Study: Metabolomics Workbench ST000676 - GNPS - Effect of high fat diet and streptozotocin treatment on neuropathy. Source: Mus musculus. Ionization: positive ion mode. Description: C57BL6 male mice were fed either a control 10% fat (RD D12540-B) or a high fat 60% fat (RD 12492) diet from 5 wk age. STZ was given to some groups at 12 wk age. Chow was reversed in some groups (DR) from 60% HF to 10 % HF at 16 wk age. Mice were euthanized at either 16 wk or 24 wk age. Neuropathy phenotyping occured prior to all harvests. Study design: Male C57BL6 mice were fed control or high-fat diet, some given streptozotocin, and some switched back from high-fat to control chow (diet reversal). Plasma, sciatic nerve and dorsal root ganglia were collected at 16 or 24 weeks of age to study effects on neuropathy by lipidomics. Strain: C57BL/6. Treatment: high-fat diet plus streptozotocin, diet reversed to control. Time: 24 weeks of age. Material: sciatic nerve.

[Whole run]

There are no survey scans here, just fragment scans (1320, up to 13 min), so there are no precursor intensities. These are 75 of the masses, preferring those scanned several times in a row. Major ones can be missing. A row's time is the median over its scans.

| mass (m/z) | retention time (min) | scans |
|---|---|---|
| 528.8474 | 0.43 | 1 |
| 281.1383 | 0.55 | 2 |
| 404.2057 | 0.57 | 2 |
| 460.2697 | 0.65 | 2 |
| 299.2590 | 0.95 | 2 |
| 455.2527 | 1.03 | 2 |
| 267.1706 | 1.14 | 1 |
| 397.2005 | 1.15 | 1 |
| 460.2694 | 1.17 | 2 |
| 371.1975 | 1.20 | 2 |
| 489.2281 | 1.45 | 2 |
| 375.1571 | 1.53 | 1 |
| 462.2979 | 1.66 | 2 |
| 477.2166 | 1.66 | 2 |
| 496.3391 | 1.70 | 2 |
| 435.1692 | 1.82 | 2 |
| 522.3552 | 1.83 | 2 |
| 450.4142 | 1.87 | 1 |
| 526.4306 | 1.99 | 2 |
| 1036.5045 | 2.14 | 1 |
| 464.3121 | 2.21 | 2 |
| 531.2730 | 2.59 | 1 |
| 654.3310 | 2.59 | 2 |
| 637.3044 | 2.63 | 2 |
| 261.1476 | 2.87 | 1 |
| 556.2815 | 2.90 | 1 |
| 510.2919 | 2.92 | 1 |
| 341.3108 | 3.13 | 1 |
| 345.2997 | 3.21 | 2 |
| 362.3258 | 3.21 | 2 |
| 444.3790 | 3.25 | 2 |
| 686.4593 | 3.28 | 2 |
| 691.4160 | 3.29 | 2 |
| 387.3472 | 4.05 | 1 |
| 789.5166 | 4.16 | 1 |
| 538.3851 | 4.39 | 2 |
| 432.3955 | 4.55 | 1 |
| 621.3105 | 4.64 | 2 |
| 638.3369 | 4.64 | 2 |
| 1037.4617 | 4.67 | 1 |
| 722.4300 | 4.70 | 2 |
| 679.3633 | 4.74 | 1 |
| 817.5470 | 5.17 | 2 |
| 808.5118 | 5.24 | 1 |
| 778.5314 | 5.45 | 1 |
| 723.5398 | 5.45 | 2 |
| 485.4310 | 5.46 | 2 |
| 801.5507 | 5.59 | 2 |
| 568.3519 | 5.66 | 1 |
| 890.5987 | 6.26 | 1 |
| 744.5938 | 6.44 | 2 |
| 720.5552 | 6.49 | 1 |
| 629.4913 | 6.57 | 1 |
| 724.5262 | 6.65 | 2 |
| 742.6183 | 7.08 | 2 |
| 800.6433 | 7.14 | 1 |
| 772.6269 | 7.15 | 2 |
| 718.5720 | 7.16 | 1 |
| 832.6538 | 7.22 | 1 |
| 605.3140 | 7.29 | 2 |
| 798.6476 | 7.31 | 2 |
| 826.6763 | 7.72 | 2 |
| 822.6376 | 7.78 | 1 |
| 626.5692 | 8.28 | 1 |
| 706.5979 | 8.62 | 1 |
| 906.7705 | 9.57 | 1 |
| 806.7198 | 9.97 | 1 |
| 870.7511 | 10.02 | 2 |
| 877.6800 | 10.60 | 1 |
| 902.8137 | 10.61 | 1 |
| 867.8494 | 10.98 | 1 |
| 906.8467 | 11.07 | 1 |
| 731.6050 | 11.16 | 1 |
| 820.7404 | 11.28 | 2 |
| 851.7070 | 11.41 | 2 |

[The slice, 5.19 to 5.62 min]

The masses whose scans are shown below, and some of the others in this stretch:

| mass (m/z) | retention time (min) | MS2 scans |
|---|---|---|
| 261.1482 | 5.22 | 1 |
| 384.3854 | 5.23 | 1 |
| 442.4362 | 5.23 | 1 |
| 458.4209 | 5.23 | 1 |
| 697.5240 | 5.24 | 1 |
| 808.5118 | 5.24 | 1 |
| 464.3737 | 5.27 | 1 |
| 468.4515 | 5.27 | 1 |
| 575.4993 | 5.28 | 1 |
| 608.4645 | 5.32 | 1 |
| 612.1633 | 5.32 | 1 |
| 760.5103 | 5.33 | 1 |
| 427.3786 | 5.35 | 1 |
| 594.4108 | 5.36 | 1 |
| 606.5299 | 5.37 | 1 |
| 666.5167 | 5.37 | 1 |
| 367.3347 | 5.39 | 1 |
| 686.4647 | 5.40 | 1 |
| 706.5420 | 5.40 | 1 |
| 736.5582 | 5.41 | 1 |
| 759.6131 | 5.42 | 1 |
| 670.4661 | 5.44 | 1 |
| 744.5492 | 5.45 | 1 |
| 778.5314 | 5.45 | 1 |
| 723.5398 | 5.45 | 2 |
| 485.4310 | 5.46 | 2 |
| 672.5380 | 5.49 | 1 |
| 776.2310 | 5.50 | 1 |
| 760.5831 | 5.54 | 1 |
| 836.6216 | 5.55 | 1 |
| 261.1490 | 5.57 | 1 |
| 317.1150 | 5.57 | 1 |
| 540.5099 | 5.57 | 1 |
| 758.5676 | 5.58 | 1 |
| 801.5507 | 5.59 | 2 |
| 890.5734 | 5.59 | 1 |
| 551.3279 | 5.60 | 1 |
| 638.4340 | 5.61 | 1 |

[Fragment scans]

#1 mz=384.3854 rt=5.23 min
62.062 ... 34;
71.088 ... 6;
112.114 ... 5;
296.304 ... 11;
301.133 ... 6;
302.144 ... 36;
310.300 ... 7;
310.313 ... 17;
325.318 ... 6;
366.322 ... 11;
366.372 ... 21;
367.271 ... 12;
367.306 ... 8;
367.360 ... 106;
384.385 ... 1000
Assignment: Tentative composition C24H50NO2+. This scan alone may not settle the call.

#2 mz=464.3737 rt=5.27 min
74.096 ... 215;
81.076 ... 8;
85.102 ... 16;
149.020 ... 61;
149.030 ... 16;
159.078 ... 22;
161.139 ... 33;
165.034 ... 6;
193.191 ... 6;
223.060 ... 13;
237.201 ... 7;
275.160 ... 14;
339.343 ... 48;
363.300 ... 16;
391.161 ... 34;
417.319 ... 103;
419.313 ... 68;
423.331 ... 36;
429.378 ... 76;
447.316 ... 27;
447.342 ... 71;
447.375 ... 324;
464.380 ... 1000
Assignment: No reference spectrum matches. Formula: undetermined. Low-mass fragments fit 161.139 C6H17N4O+, 74.096 C4H12N+.

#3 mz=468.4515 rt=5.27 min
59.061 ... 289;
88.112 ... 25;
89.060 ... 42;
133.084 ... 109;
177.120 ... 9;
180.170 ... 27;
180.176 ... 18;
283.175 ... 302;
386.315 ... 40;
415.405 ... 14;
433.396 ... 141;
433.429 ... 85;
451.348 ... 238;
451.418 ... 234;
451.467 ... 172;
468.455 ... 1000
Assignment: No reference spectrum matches. Formula: undetermined. Low-mass fragments fit 89.060 C4H9O2+, 88.112 C5H14N+, 59.061 C2H7N2+.

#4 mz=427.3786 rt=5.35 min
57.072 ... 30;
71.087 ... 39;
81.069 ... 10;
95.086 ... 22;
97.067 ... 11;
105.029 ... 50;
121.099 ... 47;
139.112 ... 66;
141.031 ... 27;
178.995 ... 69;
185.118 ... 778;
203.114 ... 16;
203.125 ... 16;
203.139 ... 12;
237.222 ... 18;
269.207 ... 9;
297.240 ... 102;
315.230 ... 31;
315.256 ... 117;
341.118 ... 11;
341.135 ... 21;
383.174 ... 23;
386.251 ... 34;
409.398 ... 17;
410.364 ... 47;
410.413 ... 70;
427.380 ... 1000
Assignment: Ion C26H51O4+, likely [M+H]+ of C26H50O4; structure open. This scan alone may not settle the call.
Chance of each structure for C26H50O4 [M+H]+:
- Dioctyl sebacate, CCCCCCCCOC(=O)CCCCCCCCC(=O)OCCCCCCCC 24%
- bis (2ethylhexyl) sebacate, CCCCC(CC)COC(=O)CCCCCCCCC(=O)OCC(CC)CCCC 24%
- bis(2-ethylhexyl) 2-ethyloctanedioate, CCCCC(CC)COC(=O)CCCCCC(CC)C(=O)OCC(CC)CCCC 9%
- other 43%
Peak formulas, by exact mass:
- 71.087 C5H11+
- 139.112 C9H15O+
- 185.118 C10H17O3+
- 297.240 C18H33O3+ (loss of C8H18O)
- 427.380 C26H51O4+ precursor

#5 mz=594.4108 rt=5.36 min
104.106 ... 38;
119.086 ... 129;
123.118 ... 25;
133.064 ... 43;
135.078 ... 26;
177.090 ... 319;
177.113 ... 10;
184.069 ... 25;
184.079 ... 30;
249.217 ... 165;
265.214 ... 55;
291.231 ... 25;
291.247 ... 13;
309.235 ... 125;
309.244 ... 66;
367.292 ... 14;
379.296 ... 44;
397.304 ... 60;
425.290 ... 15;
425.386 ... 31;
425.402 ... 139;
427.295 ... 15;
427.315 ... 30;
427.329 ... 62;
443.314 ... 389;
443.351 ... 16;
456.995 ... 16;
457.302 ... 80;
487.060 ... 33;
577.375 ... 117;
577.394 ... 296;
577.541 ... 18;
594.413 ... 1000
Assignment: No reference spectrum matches. Formula: undetermined. Low-mass fragments fit 119.086 C9H11+, 104.106 C5H14NO+.

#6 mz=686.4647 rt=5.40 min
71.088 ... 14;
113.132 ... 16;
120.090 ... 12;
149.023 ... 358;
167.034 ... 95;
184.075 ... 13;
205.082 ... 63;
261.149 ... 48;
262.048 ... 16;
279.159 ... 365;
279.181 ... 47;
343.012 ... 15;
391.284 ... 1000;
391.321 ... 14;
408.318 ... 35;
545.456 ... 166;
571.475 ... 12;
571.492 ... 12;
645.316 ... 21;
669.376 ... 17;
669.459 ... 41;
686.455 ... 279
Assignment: Tentative composition C40H64NO8+. Another ion of the same compound would help confirm this.
Peak formulas, by exact mass:
- 149.023 C8H5O3+
- 167.034 C8H7O4+
- 261.149 C16H21O3+
- 279.159 C16H23O4+
- 279.181 C13H27O6+
- 391.284 C24H39O4+
- 545.456 C35H61O4+ (loss of C5H3NO4)
- 686.455 C40H64NO8+ precursor

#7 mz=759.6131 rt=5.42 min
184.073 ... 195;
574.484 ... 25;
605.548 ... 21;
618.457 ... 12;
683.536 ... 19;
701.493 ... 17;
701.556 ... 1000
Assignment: Tentative composition C44H85N2NaO4P+. This scan alone may not settle the call.
Peak formulas, by exact mass:
- 701.556 C42H79NaO4P+ (loss of C2H6N2)

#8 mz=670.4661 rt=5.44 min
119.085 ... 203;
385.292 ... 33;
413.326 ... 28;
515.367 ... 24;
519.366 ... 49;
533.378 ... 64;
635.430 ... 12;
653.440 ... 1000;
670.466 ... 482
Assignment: Ion C40H64NO7+, likely [M+NH4]+ of C40H60O7; structure open.
Peak formulas, by exact mass:
- 119.085 C9H11+
- 519.366 C31H51O6+ (loss of C9H13NO)
- 653.440 C40H61O7+ (loss of NH3)
- 670.466 C40H64NO7+ precursor

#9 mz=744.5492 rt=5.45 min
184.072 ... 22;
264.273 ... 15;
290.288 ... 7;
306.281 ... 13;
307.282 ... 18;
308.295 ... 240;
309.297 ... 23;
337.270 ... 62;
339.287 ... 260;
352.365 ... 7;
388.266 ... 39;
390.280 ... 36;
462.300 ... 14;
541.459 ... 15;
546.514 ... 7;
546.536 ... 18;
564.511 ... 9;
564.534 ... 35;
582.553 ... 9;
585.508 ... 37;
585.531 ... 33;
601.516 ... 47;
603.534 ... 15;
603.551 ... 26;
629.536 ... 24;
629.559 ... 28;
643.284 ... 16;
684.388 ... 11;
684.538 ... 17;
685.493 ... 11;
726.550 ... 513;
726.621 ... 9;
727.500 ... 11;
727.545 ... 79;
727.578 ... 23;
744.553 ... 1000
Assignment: Tentative composition C41H79NO8P+.

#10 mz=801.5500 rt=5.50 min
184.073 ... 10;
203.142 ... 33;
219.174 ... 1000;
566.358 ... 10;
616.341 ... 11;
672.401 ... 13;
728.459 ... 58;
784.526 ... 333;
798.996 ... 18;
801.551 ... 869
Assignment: Tentatively Irganox 3114, CC(C)(C)c1cc(Cn2c(=O)n(Cc3cc(C(C)(C)C)c(O)c(C(C)(C)C)c3)c(=O)n(Cc3cc(C(C)(C)C)c(O)c(C(C)(C)C)c3)c2=O)cc(C(C)(C)C)c1O (C48H69N3O6, [M+NH4]+).
Chance of each structure for C48H69N3O6 [M+NH4]+:
- Irganox 3114, CC(C)(C)c1cc(Cn2c(=O)n(Cc3cc(C(C)(C)C)c(O)c(C(C)(C)C)c3)c(=O)n(Cc3cc(C(C)(C)C)c(O)c(C(C)(C)C)c3)c2=O)cc(C(C)(C)C)c1O 66%
- other 34%
Peak formulas, by exact mass:
- 219.174 C15H23O+
- 728.459 C44H62N3O6+ (loss of C4H11N)
- 784.526 C48H70N3O6+ (loss of NH3)
- 801.551 C48H73N4O6+ precursor

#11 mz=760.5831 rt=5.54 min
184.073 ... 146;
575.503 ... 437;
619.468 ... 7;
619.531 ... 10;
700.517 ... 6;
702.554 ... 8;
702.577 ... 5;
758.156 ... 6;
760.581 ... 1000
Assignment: Tentative composition C42H83NO8P+.
Peak formulas, by exact mass:
- 184.073 C5H15NO4P+
- 575.503 C37H67O4+
- 760.581 C42H83NO8P+ precursor

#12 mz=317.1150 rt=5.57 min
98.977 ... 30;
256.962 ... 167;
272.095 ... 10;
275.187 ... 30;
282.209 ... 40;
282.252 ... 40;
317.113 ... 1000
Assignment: Tentative composition C16H22KO4+. Another ion of the same compound would help confirm this.

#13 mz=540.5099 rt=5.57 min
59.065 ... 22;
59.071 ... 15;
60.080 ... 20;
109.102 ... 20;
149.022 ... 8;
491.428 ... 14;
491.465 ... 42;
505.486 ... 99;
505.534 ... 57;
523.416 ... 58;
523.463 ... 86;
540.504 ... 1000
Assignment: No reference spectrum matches. Formula: undetermined. Low-mass fragments fit 109.102 C8H13+, 60.080 C3H10N+.

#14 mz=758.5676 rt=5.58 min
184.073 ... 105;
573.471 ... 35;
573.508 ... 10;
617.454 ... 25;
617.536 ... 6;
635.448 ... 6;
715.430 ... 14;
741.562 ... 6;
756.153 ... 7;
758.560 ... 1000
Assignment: Fragments are those of a phosphatidylcholine. Mass fits PC 34:2, C42H80NO8P, as [M+H]+. Only the total of carbons and double bonds is known.
Peak formulas, by exact mass:
- 184.073 C5H15NO4P+
- 617.454 C34H66O7P+ (loss of C8H15NO)

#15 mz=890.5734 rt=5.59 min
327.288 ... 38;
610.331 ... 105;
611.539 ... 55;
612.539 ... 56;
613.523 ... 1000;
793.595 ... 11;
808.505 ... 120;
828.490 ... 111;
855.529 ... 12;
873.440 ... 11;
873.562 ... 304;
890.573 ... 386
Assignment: Tentative composition C46H85NO13P+. Another ion of the same compound would help confirm this.
Peak formulas, by exact mass:
- 610.331 C28H53NO11P+
- 611.539 C41H71O3+
- 808.505 C41H77O13P+•
- 890.573 C46H85NO13P+ precursor

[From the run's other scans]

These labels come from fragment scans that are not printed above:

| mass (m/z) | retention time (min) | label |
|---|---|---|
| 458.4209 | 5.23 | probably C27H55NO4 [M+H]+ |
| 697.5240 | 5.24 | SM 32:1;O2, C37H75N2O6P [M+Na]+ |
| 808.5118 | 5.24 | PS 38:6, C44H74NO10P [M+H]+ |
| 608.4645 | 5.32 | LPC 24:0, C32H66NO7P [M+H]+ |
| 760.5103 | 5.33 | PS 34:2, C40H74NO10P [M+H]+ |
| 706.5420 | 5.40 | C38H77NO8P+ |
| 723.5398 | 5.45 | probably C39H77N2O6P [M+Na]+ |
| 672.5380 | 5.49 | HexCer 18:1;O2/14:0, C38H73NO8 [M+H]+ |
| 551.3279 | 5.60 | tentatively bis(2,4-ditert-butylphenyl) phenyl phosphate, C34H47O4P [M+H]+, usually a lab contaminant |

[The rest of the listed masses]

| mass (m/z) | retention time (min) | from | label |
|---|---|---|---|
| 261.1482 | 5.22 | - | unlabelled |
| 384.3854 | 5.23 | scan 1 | tentatively C24H50NO2+ |
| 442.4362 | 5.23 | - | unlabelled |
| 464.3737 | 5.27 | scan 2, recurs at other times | unlabelled (perhaps background, or a peak's tail) |
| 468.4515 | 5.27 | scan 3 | unlabelled |
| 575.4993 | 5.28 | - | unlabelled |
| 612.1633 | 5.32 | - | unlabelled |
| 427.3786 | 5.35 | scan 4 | probably C26H50O4 [M+H]+ |
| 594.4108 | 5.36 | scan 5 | unlabelled |
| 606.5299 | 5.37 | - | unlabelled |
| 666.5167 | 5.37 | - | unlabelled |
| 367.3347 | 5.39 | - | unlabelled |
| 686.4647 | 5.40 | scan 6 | tentatively C40H64NO8+ |
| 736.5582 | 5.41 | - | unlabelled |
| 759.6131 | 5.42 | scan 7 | tentatively C44H85N2NaO4P+ |
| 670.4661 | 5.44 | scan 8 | probably C40H60O7 [M+NH4]+ |
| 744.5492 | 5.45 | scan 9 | tentatively C41H79NO8P+ |
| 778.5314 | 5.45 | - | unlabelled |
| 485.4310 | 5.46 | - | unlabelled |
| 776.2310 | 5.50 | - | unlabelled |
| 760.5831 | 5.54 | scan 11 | tentatively C42H83NO8P+ |
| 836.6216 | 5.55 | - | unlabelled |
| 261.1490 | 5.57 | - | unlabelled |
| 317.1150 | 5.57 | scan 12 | tentatively C16H22KO4+ |
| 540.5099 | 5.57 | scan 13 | unlabelled |
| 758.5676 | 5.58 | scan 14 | PC 34:2, C42H80NO8P [M+H]+ |
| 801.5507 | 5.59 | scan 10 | tentatively Irganox 3114, C48H69N3O6 [M+NH4]+, usually a lab contaminant |
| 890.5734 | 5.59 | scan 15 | tentatively C46H85NO13P+ |
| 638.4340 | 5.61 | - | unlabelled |